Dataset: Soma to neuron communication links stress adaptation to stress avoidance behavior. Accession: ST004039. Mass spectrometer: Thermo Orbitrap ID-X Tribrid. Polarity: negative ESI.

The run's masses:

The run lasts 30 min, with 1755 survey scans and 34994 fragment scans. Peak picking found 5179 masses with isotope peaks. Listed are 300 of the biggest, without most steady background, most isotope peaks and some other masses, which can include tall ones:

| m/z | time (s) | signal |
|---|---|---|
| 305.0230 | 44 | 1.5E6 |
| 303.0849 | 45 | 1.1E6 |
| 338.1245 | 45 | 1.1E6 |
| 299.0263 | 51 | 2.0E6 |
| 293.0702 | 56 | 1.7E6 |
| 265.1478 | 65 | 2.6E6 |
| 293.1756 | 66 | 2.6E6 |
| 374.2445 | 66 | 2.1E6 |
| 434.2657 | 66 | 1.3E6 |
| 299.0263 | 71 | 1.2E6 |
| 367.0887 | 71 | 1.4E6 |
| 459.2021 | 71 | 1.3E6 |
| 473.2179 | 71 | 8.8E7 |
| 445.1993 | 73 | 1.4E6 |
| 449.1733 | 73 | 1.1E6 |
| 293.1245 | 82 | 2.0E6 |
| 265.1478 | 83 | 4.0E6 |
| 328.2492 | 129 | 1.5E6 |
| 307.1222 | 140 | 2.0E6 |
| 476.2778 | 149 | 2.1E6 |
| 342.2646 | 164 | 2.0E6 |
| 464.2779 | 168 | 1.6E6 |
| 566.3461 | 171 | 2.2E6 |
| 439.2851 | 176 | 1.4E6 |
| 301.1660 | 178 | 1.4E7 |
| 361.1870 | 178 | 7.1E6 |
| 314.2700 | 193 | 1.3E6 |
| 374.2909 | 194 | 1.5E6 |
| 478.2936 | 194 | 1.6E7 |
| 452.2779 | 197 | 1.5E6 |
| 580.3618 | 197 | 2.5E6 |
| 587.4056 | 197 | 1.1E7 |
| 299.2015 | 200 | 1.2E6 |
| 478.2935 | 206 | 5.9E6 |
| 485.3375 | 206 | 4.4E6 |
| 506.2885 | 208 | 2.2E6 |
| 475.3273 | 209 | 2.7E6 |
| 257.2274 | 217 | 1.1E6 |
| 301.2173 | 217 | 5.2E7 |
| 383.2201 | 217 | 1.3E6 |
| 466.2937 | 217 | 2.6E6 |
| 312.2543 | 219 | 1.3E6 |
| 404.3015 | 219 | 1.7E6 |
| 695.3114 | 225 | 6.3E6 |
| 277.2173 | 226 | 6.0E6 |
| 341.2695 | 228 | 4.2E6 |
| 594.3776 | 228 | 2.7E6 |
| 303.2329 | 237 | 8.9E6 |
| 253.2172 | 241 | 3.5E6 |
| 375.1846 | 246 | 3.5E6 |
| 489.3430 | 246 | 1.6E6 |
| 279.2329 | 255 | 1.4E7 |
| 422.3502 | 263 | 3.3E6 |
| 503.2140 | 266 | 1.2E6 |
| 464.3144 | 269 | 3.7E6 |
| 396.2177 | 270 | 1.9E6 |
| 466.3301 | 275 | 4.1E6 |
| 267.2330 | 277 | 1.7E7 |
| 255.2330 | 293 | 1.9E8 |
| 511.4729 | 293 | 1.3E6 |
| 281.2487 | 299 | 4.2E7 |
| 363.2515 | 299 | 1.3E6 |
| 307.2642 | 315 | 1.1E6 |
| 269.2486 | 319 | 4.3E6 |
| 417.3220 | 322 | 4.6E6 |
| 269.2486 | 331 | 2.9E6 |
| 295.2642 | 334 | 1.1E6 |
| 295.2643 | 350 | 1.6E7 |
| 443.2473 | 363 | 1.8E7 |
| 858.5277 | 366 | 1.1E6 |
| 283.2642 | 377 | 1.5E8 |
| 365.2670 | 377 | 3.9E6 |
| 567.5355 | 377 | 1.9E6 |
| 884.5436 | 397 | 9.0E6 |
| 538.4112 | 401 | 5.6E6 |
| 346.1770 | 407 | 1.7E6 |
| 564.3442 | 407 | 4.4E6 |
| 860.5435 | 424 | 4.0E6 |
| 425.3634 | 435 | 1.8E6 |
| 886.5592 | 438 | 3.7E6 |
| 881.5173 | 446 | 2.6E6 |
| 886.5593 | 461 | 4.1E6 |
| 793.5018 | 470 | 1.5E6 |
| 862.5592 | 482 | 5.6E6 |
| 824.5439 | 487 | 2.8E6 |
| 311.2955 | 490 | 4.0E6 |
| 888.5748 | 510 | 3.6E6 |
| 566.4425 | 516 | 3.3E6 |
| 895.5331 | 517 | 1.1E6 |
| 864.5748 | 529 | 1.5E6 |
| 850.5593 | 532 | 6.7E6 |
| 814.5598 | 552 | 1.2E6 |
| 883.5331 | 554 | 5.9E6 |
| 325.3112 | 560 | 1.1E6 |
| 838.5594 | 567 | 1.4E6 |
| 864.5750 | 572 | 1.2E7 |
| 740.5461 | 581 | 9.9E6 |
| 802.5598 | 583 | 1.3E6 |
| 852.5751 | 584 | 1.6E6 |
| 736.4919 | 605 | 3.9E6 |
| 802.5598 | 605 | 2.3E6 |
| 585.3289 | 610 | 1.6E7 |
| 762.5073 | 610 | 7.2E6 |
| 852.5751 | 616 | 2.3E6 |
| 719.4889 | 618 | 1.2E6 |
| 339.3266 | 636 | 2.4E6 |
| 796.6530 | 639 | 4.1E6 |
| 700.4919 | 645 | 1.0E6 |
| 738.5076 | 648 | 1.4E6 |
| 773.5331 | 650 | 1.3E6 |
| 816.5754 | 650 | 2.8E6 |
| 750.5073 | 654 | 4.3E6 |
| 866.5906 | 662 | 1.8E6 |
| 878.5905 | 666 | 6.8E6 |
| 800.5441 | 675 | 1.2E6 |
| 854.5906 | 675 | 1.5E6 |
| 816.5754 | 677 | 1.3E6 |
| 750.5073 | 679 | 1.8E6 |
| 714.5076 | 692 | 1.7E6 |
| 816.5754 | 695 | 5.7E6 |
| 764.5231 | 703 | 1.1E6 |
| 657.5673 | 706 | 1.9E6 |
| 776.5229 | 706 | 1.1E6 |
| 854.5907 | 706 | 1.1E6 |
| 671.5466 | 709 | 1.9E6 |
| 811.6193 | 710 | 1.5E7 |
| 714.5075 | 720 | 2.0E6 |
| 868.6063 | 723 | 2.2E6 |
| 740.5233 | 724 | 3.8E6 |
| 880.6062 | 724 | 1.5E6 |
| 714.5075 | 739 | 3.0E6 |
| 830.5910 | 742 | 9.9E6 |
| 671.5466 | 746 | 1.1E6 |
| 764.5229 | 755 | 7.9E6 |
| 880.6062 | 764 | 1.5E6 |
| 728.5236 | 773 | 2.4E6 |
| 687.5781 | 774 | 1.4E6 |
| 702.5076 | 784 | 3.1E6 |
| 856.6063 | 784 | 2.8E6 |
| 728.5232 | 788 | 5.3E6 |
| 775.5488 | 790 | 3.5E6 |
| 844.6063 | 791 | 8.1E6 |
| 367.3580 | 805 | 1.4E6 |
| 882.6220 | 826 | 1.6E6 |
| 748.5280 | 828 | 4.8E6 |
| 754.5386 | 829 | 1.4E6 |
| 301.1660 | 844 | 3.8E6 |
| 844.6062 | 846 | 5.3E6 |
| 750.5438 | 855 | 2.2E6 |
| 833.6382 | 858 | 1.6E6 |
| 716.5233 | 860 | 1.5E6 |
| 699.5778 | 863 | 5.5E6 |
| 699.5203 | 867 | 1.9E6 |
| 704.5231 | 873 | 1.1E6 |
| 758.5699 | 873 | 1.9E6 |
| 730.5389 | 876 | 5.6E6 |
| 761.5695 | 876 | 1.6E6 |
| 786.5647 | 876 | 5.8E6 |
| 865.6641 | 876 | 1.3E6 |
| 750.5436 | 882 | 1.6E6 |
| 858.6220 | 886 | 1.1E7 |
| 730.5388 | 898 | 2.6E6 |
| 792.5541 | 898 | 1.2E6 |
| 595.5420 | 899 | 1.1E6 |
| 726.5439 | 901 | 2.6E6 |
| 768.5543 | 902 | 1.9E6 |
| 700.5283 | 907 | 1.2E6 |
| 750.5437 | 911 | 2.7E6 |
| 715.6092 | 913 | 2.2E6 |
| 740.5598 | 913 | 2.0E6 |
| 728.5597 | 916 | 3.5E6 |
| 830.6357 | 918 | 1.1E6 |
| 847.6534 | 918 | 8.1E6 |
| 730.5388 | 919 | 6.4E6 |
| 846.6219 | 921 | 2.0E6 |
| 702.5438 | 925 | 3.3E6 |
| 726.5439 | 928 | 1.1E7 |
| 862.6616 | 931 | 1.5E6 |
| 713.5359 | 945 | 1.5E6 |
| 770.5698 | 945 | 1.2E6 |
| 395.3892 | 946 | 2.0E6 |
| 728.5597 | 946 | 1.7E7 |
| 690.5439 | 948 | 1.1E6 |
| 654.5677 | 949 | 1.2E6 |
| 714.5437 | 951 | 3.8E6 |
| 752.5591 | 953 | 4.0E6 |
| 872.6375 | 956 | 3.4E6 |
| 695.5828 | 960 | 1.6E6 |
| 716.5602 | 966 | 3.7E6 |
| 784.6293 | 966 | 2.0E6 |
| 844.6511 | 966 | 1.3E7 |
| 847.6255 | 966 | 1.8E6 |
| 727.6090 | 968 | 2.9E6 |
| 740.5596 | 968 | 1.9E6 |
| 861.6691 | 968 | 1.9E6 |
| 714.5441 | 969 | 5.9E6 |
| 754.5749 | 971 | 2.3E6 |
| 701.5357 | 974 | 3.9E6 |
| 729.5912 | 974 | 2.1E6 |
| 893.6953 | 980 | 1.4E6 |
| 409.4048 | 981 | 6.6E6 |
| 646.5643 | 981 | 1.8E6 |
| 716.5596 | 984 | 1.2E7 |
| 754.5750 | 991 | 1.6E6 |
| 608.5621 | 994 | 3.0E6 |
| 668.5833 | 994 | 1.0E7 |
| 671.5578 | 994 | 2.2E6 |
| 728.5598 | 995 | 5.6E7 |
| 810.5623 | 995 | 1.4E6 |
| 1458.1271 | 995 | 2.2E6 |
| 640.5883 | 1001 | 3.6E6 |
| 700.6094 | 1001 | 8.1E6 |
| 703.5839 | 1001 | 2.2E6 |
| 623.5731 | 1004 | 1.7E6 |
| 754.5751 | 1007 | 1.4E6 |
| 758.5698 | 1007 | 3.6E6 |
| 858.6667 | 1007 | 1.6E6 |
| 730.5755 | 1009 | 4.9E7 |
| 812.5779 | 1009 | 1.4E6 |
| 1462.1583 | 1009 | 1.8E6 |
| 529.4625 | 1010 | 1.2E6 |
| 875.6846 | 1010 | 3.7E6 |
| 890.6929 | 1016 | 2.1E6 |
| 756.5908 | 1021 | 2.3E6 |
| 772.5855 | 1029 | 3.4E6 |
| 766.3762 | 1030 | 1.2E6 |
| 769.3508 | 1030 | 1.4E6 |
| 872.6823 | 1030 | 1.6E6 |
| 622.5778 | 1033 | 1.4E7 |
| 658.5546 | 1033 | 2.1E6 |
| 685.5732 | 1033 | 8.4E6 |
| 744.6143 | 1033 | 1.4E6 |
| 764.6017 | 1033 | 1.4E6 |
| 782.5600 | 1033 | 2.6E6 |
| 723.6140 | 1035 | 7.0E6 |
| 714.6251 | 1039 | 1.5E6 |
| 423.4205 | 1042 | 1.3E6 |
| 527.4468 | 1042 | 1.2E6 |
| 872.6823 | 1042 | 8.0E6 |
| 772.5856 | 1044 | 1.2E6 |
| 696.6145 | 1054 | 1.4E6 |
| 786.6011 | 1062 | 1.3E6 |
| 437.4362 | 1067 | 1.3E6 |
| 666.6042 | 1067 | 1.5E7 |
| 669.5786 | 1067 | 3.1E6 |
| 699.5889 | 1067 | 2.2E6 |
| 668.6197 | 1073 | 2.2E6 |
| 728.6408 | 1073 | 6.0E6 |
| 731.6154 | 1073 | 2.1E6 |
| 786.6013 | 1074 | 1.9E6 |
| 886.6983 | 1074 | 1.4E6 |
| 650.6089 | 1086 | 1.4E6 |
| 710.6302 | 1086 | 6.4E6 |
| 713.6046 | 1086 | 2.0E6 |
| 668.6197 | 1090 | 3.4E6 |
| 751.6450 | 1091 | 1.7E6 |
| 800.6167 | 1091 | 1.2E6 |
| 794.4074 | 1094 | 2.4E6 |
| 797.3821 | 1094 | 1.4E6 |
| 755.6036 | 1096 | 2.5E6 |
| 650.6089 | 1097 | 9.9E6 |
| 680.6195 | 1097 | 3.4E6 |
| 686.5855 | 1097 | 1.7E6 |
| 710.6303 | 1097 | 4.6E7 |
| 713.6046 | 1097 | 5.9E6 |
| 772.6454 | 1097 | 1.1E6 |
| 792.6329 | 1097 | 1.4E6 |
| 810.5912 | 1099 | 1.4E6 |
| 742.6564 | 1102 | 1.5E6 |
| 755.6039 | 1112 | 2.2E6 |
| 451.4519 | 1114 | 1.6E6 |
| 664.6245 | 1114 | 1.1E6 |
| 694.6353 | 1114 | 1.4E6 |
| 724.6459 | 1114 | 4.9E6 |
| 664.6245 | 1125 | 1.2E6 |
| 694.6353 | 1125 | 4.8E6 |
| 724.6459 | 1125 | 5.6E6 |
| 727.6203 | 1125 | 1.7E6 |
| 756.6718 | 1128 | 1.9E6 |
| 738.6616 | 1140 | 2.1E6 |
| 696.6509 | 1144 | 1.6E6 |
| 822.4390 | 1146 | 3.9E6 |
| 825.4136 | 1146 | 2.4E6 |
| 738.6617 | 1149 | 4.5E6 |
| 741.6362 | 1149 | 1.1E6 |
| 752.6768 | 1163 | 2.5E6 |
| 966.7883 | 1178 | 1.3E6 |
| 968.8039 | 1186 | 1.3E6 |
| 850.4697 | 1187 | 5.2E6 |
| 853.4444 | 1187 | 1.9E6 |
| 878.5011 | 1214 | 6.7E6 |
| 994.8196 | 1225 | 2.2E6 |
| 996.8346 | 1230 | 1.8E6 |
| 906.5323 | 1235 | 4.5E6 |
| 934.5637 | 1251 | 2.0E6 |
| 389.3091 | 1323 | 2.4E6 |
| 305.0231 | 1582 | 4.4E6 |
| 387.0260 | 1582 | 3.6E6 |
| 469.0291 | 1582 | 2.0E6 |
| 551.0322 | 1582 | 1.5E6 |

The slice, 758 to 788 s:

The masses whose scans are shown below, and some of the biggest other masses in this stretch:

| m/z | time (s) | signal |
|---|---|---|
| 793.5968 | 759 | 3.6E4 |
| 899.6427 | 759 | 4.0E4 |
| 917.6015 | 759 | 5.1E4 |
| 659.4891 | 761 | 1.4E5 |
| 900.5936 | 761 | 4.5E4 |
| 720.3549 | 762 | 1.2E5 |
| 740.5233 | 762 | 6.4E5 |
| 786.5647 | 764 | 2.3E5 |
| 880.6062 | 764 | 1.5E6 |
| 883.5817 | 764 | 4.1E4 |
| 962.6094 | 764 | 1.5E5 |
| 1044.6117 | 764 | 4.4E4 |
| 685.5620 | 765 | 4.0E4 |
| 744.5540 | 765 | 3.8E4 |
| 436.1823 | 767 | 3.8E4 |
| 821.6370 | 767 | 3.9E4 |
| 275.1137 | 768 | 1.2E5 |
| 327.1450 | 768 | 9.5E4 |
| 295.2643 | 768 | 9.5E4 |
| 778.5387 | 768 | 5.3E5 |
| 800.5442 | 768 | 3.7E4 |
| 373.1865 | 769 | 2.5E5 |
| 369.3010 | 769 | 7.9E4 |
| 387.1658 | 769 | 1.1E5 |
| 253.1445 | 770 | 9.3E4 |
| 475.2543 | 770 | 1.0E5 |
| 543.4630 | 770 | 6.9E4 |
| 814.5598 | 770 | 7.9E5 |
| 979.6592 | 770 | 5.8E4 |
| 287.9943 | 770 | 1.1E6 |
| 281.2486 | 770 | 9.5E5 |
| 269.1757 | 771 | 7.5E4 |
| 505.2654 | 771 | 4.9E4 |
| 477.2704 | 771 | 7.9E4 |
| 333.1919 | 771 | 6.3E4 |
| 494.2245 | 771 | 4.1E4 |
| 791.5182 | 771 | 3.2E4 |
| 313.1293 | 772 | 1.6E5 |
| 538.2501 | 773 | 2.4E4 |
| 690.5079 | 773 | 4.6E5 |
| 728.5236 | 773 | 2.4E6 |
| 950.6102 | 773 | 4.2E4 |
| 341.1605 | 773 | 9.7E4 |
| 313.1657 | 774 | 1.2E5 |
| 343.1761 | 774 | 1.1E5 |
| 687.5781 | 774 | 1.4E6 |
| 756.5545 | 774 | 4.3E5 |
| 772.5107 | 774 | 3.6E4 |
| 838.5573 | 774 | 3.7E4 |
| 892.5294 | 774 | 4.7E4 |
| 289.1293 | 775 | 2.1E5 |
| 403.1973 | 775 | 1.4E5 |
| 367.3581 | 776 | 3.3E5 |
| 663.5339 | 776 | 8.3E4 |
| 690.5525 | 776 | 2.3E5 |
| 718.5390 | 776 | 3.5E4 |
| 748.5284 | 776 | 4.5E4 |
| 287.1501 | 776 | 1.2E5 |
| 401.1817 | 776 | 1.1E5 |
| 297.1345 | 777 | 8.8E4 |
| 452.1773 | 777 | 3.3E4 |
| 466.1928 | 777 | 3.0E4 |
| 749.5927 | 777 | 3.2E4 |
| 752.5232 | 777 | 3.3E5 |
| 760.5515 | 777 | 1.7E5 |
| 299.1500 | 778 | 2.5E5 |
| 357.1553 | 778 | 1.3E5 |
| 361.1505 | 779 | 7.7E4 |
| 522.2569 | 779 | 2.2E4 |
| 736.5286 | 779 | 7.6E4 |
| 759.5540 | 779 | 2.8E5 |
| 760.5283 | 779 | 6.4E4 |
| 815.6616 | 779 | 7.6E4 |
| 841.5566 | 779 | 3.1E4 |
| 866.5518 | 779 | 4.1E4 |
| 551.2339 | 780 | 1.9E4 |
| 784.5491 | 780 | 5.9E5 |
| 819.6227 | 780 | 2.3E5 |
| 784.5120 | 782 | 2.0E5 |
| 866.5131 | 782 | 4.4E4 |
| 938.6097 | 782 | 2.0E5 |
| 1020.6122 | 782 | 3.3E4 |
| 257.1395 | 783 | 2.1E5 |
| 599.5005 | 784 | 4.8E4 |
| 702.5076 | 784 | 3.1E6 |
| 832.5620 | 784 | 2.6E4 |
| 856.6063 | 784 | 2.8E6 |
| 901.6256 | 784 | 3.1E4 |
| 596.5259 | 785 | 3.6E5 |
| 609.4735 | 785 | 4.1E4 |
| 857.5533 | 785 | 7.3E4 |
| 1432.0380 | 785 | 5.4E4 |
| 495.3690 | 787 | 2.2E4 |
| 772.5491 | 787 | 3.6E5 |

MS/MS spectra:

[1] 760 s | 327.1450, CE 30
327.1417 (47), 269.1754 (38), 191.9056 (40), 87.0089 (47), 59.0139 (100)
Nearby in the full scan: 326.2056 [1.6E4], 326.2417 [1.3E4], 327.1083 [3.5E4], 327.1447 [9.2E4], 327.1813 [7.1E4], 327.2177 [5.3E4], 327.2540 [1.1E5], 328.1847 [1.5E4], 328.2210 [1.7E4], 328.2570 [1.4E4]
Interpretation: Tentative composition C16H23O7-. A better scan would help confirm this. (p = 0.78) The spectrum may be mixed.
Fragment ions:
59.0139 = C2H3O2-
87.0089 = C3H3O3-
327.1417 = precursor

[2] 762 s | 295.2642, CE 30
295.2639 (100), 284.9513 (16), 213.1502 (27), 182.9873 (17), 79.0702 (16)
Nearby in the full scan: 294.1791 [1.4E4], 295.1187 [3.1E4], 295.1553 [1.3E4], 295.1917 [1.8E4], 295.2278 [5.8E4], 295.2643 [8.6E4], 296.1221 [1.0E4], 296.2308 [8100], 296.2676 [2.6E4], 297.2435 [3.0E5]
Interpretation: Composition C19H35O2-; not identified further. Possibly formed in the source. The spectrum may be mixed.

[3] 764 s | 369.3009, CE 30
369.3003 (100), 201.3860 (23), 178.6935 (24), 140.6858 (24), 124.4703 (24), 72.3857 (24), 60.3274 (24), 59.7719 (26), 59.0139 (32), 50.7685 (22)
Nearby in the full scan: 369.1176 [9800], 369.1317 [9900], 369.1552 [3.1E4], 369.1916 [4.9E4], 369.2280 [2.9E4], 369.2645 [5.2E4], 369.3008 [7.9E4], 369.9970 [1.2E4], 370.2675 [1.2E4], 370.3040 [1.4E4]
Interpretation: Composition C22H41O4-; not identified further. A better scan would help confirm this. Some main peaks are unassigned, so the spectrum may be mixed. The spectrum may be mixed.

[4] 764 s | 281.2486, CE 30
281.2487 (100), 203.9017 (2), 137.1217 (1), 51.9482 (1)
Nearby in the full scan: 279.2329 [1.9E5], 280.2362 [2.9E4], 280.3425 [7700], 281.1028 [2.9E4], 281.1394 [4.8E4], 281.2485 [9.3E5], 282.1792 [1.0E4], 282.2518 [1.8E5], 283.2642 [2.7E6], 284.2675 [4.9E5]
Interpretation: Tentative composition C18H33O2-. A better scan would help confirm this.

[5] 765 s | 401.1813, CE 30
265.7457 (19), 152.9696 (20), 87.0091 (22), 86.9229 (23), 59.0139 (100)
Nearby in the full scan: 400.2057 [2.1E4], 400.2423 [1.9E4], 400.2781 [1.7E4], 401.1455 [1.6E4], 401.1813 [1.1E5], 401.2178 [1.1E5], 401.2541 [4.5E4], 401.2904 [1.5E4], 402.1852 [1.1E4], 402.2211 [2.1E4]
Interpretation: Tentative composition C19H29O9-. (p = 0.62) The spectrum may be mixed.
Fragment ions:
59.0139 = C2H3O2-
87.0091 = C3H3O3-

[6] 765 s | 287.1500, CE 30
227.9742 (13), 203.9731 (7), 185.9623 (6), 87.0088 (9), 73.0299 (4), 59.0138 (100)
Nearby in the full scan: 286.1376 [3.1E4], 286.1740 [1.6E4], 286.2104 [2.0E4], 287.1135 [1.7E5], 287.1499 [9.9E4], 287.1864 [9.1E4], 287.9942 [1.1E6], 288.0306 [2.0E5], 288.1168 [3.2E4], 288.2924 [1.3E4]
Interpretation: Tentative composition C14H23O6-. (p = 0.57) The spectrum may be mixed.
Fragment ions:
59.0138 = C2H3O2-
73.0299 = C3H5O2-
87.0088 = C3H3O3-

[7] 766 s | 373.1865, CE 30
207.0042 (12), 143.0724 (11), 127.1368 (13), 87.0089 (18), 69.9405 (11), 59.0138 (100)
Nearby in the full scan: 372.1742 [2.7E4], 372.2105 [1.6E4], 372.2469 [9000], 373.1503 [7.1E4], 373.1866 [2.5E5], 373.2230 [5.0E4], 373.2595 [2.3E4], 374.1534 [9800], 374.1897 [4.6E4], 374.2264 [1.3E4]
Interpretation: Composition C18H29O8-; not identified further. A better scan would help confirm this. (p = 0.96).
Fragment ions:
59.0138 = C2H3O2-
87.0089 = C3H3O3-

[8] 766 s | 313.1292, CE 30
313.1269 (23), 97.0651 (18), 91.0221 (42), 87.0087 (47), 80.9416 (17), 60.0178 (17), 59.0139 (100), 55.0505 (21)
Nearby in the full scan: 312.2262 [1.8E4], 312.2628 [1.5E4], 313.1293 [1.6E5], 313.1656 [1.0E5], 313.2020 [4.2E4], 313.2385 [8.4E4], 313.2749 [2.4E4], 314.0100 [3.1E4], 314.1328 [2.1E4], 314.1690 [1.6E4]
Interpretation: Tentative composition C15H21O7-. A better scan would help confirm this. (p = 0.85) The spectrum may be mixed.
Fragment ions:
59.0139 = C2H3O2-
87.0087 = C3H3O3-
97.0651 = C6H9O-
313.1269 = precursor

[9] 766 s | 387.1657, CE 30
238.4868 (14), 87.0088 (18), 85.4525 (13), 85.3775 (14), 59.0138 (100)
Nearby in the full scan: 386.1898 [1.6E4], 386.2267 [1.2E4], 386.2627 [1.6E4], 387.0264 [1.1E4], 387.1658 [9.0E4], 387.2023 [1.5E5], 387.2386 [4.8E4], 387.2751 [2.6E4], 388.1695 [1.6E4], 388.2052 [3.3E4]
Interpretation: Composition C18H27O9-; not identified further. (p = 0.95) The spectrum may be mixed.
Fragment ions:
59.0138 = C2H3O2-
87.0088 = C3H3O3-

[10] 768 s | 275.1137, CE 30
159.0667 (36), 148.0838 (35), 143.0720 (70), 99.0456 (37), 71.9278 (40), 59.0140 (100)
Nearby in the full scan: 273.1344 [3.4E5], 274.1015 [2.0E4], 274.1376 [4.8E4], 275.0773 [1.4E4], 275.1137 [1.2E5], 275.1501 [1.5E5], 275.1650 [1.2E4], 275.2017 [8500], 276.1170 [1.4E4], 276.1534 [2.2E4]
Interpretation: Composition C12H19O7-; not identified further. A better scan would help confirm this. (p = 0.92) The spectrum may be mixed.
Fragment ions:
59.0140 = C2H3O2-
99.0456 = C5H7O2-
143.0720 = C7H11O3-
159.0667 = C7H11O4-

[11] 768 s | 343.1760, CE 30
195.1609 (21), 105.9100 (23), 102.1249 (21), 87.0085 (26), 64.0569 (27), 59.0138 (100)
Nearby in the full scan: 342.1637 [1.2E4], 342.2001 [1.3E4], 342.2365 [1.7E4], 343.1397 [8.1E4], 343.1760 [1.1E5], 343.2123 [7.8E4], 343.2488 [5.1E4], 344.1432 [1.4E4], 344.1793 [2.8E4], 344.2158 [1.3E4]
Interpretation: Tentative composition C17H27O7-. (p = 0.78) The spectrum may be mixed.
Fragment ions:
59.0138 = C2H3O2-
87.0085 = C3H3O3-

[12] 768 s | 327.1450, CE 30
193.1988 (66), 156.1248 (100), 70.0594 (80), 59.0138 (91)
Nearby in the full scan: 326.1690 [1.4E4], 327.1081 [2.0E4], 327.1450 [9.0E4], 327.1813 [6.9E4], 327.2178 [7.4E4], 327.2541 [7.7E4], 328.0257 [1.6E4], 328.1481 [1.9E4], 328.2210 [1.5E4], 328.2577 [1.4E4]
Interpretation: Composition C16H23O7-; not identified further. A better scan would help confirm this. The spectrum may be mixed.

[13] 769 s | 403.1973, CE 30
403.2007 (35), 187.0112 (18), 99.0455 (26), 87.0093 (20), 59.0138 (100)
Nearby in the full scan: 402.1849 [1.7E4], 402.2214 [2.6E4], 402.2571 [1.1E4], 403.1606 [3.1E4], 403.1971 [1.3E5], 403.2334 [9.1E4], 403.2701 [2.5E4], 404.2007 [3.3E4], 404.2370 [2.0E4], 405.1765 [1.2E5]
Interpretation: Tentative composition C19H31O9-. (p = 0.64) The spectrum may be mixed.
Fragment ions:
59.0138 = C2H3O2-
87.0093 = C3H3O3-
99.0455 = C5H7O2-
403.2007 = precursor

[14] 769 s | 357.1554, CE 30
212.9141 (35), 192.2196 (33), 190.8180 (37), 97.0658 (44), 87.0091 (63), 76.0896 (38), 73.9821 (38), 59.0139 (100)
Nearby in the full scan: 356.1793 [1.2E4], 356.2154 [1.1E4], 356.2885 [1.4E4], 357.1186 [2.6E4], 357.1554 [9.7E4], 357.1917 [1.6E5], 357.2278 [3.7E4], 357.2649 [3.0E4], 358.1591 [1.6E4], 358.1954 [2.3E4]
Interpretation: Tentative composition C17H25O8-. (p = 0.59) The spectrum may be mixed.
Fragment ions:
59.0139 = C2H3O2-
87.0091 = C3H3O3-
97.0658 = C6H9O-

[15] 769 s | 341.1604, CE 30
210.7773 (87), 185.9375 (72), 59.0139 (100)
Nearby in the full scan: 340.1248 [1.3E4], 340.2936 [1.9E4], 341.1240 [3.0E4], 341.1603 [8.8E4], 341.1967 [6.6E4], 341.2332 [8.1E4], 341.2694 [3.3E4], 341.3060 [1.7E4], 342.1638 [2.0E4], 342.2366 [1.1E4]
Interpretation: Tentative composition C17H25O7-. The spectrum may be mixed.

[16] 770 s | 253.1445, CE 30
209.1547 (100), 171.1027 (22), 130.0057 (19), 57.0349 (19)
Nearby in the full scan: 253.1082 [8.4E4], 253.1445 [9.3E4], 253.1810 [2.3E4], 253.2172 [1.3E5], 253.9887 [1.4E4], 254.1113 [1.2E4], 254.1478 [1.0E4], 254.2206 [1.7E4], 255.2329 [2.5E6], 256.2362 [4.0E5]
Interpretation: Tentatively C=C1C(=O)OC(CCCCCCCC)C1C(=O)O or a related isomer (C14H22O4, [M-H]-). (p = 0.59) The spectrum may be mixed.
Possible structures for C14H22O4 [M-H]- (probability):
C=C1C(=O)OC(CCCCCCCC)C1C(=O)O: 0.21
not listed: 0.79
Fragment ions:
57.0349 = C3H5O-
171.1027 = C9H15O3- (C5H6O lost)
209.1547 = C13H21O2- (CO2 lost)

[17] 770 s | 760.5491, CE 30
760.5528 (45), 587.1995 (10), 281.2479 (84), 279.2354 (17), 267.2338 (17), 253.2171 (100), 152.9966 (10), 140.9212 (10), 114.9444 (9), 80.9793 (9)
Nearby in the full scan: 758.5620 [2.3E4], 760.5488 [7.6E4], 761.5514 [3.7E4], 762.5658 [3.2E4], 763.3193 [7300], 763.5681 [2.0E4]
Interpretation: C41H79NO9P-; most likely C40H78NO7P as [M+HCOO]-. No structure assigned. (p = 0.70).
Fragment ions:
152.9966 = C3H6O5P-
253.2171 = C16H29O2-
267.2338 = C17H31O2-
281.2479 = C18H33O2-
760.5528 = precursor

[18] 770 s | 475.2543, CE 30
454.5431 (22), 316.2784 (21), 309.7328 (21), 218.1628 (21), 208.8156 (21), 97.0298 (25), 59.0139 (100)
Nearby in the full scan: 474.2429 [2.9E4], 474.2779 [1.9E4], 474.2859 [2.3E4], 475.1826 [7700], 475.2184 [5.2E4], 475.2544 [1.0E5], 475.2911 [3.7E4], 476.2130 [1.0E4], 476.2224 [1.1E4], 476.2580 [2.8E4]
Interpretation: Tentative composition C23H39O10-. A better scan would help confirm this. (p = 0.83).
Fragment ions:
59.0139 = C2H3O2-
97.0298 = C5H5O2-

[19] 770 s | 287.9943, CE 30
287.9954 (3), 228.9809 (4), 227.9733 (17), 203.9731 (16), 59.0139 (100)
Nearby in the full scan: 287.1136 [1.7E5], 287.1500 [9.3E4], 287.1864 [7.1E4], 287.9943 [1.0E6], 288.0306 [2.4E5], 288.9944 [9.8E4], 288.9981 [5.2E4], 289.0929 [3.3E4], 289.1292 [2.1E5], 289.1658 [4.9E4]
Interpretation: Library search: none. Candidate ion formulas, none certain: C8H8N3O5P2- 0.66; C6H11NO8PS- 0.19. Top candidate: [M-H]- of C8H9N3O5P2. Assuming C8H8N3O5P2-: assigned product ions: 227.9733 C6H4N3O3P2-, 203.9731 C4H4N3O3P2-, 59.0139 C2H3O2-. Neutral losses: C2H4O2 to 227.9733.

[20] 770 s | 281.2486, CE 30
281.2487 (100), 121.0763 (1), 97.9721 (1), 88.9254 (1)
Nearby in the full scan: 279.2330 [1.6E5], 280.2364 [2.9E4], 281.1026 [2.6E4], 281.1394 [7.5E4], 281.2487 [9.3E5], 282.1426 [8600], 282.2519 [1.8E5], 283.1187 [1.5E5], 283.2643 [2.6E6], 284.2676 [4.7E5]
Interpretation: Tentative composition C18H33O2-. A better scan would help confirm this.

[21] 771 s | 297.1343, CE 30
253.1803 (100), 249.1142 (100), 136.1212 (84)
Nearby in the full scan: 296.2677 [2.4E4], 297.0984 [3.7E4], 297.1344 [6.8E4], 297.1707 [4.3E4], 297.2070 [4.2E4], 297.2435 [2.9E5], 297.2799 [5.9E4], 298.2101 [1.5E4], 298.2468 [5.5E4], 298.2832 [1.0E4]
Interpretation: Tentative composition C15H21O6-. A better scan would help confirm this. The spectrum may be mixed.

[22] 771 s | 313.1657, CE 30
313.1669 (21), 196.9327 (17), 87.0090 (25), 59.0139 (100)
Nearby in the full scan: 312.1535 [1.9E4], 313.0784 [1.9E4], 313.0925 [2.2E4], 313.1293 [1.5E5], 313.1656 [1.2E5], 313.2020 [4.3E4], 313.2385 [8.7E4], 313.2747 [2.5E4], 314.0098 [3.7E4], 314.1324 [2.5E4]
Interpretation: Tentative composition C16H25O6-. (p = 0.85) The spectrum may be mixed.
Fragment ions:
59.0139 = C2H3O2-
87.0090 = C3H3O3-
313.1669 = precursor

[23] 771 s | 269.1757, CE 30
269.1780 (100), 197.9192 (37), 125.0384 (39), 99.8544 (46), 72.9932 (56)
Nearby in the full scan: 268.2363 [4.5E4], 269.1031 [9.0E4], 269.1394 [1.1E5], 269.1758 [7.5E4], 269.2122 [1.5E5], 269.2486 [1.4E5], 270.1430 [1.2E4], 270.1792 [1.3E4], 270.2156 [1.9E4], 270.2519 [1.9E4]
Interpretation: Tentative composition C15H25O4-. The spectrum may be mixed.

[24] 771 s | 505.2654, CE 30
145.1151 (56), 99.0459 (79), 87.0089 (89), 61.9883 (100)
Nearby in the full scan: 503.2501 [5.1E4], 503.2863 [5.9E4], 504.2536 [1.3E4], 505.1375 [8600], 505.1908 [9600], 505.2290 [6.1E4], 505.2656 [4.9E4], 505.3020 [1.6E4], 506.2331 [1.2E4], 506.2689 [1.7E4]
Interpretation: Tentative composition C24H41O11-. Another ion of the same compound would help confirm this. (p = 0.57) The spectrum may be mixed.
Fragment ions:
87.0089 = C3H3O3-
99.0459 = C5H7O2-

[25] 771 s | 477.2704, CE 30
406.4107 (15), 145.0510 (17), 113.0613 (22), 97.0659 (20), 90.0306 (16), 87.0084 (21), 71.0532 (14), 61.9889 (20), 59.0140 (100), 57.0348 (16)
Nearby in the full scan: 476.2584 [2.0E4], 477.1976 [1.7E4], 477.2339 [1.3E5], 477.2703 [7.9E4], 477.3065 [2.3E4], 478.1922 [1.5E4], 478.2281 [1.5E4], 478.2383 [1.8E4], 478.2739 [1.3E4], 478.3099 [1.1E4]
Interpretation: Tentative composition C23H41O10-. Another ion of the same compound would help confirm this. (p = 0.78) The spectrum may be mixed.
Fragment ions:
57.0348 = C3H5O-
59.0140 = C2H3O2-
87.0084 = C3H3O3-
97.0659 = C6H9O-
113.0613 = C6H9O2-
145.0510 = C6H9O4-

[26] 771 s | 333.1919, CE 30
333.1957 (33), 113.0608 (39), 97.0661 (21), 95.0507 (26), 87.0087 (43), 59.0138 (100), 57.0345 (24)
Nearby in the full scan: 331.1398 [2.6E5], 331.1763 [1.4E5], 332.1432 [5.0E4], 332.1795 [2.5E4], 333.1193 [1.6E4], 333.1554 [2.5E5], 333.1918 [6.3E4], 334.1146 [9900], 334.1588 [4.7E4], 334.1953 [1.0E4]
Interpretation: Tentative composition C16H29O7-. Another ion of the same compound would help confirm this. (p = 0.89) The spectrum may be mixed.
Fragment ions:
57.0345 = C3H5O-
59.0138 = C2H3O2-
87.0087 = C3H3O3-
95.0507 = C6H7O-
97.0661 = C6H9O-
113.0608 = C6H9O2-
333.1957 = precursor

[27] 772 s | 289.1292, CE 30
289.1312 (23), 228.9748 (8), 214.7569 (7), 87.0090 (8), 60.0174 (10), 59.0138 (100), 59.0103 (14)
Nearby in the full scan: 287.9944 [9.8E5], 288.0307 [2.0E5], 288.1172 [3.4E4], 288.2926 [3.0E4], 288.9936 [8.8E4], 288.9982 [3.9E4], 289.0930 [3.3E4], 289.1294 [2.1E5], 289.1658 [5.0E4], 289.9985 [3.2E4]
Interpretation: Composition C13H21O7-; not identified further. A better scan would help confirm this. (p = 0.91) The spectrum may be mixed.
Fragment ions:
59.0138 = C2H3O2-
87.0090 = C3H3O3-
289.1312 = precursor

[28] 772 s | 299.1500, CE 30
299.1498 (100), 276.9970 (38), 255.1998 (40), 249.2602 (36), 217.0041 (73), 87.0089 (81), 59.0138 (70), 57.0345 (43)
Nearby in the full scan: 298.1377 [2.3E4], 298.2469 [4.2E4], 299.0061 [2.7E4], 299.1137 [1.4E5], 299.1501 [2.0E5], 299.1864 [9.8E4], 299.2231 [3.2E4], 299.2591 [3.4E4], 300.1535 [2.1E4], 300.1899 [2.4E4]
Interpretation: Composition C15H23O6-; not identified further. A better scan would help confirm this. (p = 0.96) The spectrum may be mixed.
Fragment ions:
57.0345 = C3H5O-
59.0138 = C2H3O2-
87.0089 = C3H3O3-
299.1498 = precursor

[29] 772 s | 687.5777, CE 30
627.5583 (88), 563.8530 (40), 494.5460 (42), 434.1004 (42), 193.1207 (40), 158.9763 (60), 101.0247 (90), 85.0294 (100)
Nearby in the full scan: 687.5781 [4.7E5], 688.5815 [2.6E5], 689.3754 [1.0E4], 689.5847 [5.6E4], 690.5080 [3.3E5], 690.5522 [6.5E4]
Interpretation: Tentative composition C40H79O8-. A better scan would help confirm this. (p = 0.79).
Possible structures for C40H80O8 [M-H]- (probability):
cyclotetracontane-1,1,2,2,3,3,4,4-octol, OC1(O)CCCCCCCCCCCCCCCCCCCCCCCCCCCCCCCCCCCCC(O)(O)C(O)(O)C1(O)O: 0.13
not listed: 0.87
Fragment ions:
85.0294 = C4H5O2-
101.0247 = C4H5O3-
627.5583 = C38H75O6- (C2H4O2 lost)

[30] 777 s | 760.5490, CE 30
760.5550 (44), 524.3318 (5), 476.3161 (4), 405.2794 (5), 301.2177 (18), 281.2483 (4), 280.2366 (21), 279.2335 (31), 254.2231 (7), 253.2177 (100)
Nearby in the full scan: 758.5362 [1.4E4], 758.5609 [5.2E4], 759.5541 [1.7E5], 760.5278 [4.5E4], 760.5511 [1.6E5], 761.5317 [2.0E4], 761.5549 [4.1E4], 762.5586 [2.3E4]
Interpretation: A weak lead: PC O-32:2, C40H78NO7P, [M+HCOO]-. A better scan would help confirm this. (p = 0.67).
Fragment ions:
253.2177 = C16H29O2-
279.2335 = C18H31O2-
301.2177 = C20H29O2-
405.2794 = C28H37O2-
476.3161 = C24H47NO6P-
760.5550 = precursor

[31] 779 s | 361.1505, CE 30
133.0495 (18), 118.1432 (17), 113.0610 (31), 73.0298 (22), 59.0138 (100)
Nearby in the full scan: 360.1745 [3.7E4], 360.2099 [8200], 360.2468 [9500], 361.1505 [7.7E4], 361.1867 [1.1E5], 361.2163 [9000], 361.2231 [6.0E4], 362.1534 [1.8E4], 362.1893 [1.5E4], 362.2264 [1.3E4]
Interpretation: Composition C16H25O9-; not identified further. A better scan would help confirm this. (p = 0.95) The spectrum may be mixed.
Fragment ions:
59.0138 = C2H3O2-
73.0298 = C3H5O2-
113.0610 = C6H9O2-

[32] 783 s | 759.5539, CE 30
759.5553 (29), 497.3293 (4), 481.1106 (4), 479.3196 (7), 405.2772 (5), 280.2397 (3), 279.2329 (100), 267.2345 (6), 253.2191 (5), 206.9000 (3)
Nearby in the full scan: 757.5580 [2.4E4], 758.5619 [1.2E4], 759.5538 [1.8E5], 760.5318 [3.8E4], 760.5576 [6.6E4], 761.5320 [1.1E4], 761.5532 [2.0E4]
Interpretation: Tentative composition C42H80O9P-. A better scan would help confirm this. (p = 0.70).
Fragment ions:
279.2329 = C18H31O2-
405.2772 = C21H42O5P-
759.5553 = precursor

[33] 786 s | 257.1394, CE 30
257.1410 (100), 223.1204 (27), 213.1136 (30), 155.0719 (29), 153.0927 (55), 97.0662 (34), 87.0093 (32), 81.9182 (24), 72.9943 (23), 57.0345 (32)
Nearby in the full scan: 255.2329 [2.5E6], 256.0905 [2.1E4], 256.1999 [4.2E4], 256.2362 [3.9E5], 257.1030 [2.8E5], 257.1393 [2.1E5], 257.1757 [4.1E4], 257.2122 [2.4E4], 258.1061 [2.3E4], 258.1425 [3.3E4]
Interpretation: Composition C13H21O5-; not identified further. A better scan would help confirm this. (p = 0.98) The spectrum may be mixed.
Fragment ions:
57.0345 = C3H5O-
87.0093 = C3H3O3-
97.0662 = C6H9O-
153.0927 = C9H13O2-
155.0719 = C8H11O3-
213.1136 = C11H17O4- (C2H4O lost)
257.1410 = precursor

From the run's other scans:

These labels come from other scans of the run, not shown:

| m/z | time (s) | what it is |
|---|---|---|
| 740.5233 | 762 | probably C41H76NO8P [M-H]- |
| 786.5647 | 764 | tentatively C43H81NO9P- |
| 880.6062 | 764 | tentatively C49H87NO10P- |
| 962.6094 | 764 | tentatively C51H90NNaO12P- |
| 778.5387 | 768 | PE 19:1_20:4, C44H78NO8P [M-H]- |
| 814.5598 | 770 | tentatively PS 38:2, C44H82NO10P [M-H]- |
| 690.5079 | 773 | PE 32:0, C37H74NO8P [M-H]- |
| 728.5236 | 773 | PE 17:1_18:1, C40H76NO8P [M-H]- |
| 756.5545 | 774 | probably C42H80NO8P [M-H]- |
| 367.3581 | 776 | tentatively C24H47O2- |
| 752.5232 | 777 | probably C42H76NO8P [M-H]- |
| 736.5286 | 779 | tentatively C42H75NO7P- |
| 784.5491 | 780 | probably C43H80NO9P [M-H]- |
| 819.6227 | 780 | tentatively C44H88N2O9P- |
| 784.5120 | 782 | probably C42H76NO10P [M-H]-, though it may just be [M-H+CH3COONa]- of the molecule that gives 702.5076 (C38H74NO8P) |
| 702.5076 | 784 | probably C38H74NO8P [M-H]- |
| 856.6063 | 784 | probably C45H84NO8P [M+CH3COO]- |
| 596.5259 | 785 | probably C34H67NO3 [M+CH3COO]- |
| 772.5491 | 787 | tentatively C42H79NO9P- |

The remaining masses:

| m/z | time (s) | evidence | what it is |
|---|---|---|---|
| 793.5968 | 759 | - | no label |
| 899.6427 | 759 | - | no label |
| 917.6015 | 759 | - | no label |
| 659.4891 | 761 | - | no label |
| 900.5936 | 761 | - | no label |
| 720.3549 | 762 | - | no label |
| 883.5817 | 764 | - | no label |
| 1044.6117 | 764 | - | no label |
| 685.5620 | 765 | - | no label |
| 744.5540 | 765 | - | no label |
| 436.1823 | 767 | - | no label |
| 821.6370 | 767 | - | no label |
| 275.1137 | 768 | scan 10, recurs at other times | probably C12H19O7- (the spectrum may be mixed) (perhaps background, or a peak's tail) |
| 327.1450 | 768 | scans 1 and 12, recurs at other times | tentatively C16H23O7- (the spectrum may be mixed) (perhaps background, or a peak's tail) |
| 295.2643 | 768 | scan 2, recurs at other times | probably C19H35O2- (the spectrum may be mixed) (perhaps background, or a peak's tail) |
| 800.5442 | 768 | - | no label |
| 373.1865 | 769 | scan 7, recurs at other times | probably C18H29O8- (perhaps background, or a peak's tail) |
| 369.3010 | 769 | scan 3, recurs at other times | probably C22H41O4- (the spectrum may be mixed) (perhaps background, or a peak's tail) |
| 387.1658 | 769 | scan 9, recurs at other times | C18H27O9- (the spectrum may be mixed) (perhaps background, or a peak's tail) |
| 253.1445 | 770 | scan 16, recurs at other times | tentatively C=C1C(=O)OC(CCCCCCCC)C1C(=O)O or an isomer, C14H22O4 [M-H]- (the spectrum may be mixed) (perhaps background, or a peak's tail) |
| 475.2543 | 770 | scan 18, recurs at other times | tentatively C23H39O10- (perhaps background, or a peak's tail) |
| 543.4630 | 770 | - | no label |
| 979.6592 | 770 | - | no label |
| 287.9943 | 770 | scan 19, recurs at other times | no label (perhaps background, or a peak's tail) |
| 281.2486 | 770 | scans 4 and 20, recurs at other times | tentatively C18H33O2- (perhaps background, or a peak's tail) |
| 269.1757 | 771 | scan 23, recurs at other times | tentatively C15H25O4- (the spectrum may be mixed) (perhaps background, or a peak's tail) |
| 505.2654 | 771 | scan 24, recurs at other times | tentatively C24H41O11- (the spectrum may be mixed) (perhaps background, or a peak's tail) |
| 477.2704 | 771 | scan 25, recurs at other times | tentatively C23H41O10- (the spectrum may be mixed) (perhaps background, or a peak's tail) |
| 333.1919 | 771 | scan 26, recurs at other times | tentatively C16H29O7- (the spectrum may be mixed) (perhaps background, or a peak's tail) |
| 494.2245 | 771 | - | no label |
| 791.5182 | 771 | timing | probably [M+NO3]- of the molecule that gives 728.5236 (PE 17:1_18:1) |
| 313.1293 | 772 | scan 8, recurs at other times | tentatively C15H21O7- (the spectrum may be mixed) (perhaps background, or a peak's tail) |
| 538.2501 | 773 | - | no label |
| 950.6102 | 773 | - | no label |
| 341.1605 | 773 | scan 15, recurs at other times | tentatively C17H25O7- (the spectrum may be mixed) (perhaps background, or a peak's tail) |
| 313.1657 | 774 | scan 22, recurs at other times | tentatively C16H25O6- (the spectrum may be mixed) (perhaps background, or a peak's tail) |
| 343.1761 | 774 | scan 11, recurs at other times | tentatively C17H27O7- (the spectrum may be mixed) (perhaps background, or a peak's tail) |
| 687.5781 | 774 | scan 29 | tentatively C40H79O8-, which with 663.5339 and 690.5525 fits [M+CH3COO]- of C38H76O6 |
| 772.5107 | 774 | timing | probably [M-H+CH3COONa]- of the molecule that gives 690.5079 (PE 32:0) |
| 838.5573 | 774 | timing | probably [M-H+CH3COONa]- of the molecule that gives 756.5545 (C42H80NO8P) |
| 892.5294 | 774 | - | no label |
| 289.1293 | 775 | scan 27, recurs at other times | probably C13H21O7- (the spectrum may be mixed) (perhaps background, or a peak's tail) |
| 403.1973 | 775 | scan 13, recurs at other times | tentatively C19H31O9- (the spectrum may be mixed) (perhaps background, or a peak's tail) |
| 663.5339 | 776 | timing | probably [M+Cl]- of the molecule that gives 687.5781 (tentatively C38H76O6) |
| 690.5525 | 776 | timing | probably [M+NO3]- of the molecule that gives 687.5781 (tentatively C38H76O6) |
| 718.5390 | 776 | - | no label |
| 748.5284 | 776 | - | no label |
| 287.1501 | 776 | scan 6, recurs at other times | tentatively C14H23O6- (the spectrum may be mixed) (perhaps background, or a peak's tail) |
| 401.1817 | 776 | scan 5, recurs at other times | tentatively C19H29O9- (the spectrum may be mixed) (perhaps background, or a peak's tail) |
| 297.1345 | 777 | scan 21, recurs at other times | tentatively C15H21O6- (the spectrum may be mixed) (perhaps background, or a peak's tail) |
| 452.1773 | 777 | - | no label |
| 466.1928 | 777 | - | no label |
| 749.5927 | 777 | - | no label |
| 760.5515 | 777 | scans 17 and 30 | tentatively PC O-32:2, C40H78NO7P [M+HCOO]- |
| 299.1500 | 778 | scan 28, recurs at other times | probably C15H23O6- (the spectrum may be mixed) (perhaps background, or a peak's tail) |
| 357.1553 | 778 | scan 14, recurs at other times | tentatively C17H25O8- (the spectrum may be mixed) (perhaps background, or a peak's tail) |
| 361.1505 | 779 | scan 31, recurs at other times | probably C16H25O9- (the spectrum may be mixed) (perhaps background, or a peak's tail) |
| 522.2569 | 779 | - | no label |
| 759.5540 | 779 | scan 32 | tentatively C42H80O9P- |
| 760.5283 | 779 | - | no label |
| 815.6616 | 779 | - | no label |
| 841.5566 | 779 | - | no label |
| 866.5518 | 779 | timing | probably [M-H+CH3COONa]- of the molecule that gives 784.5491 (C43H80NO9P) |
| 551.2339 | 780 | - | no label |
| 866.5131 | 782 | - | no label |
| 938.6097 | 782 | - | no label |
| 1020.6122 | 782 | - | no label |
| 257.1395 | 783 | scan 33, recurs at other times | probably C13H21O5- (the spectrum may be mixed) (perhaps background, or a peak's tail) |
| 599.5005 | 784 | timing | probably [M+NO3]- of the molecule that gives 596.5259 (C34H67NO3) |
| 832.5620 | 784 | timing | probably [M+Cl]- of the molecule that gives 856.6063 (C45H84NO8P) |
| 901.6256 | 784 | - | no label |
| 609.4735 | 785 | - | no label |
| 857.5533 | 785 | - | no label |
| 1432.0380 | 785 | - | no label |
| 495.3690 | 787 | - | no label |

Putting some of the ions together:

- At 773 s, 2 masses probably come from one molecule, PE 17:1_18:1 (C40H76NO8P): 728.5236 [M-H]- and 791.5182 [M+NO3]-.
- At 773 s, 2 masses probably come from one molecule, PE 32:0 (C37H74NO8P): 690.5079 [M-H]- and 772.5107 [M-H+CH3COONa]-.
- At 774 s, 2 masses probably come from one molecule, C42H80NO8P: 756.5545 [M-H]- and 838.5573 [M-H+CH3COONa]-.
- At 774 s, 3 masses probably come from one molecule, C38H76O6: 687.5781 [M+CH3COO]-, 663.5339 [M+Cl]- and 690.5525 [M+NO3]-.
- At 780 s, 2 masses probably come from one molecule, C43H80NO9P: 784.5491 [M-H]- and 866.5518 [M-H+CH3COONa]-.
- At 784 s, 2 masses probably come from one molecule, C45H84NO8P: 856.6063 [M+CH3COO]- and 832.5620 [M+Cl]-.
- At 785 s, 2 masses probably come from one molecule, C34H67NO3: 596.5259 [M+CH3COO]- and 599.5005 [M+NO3]-.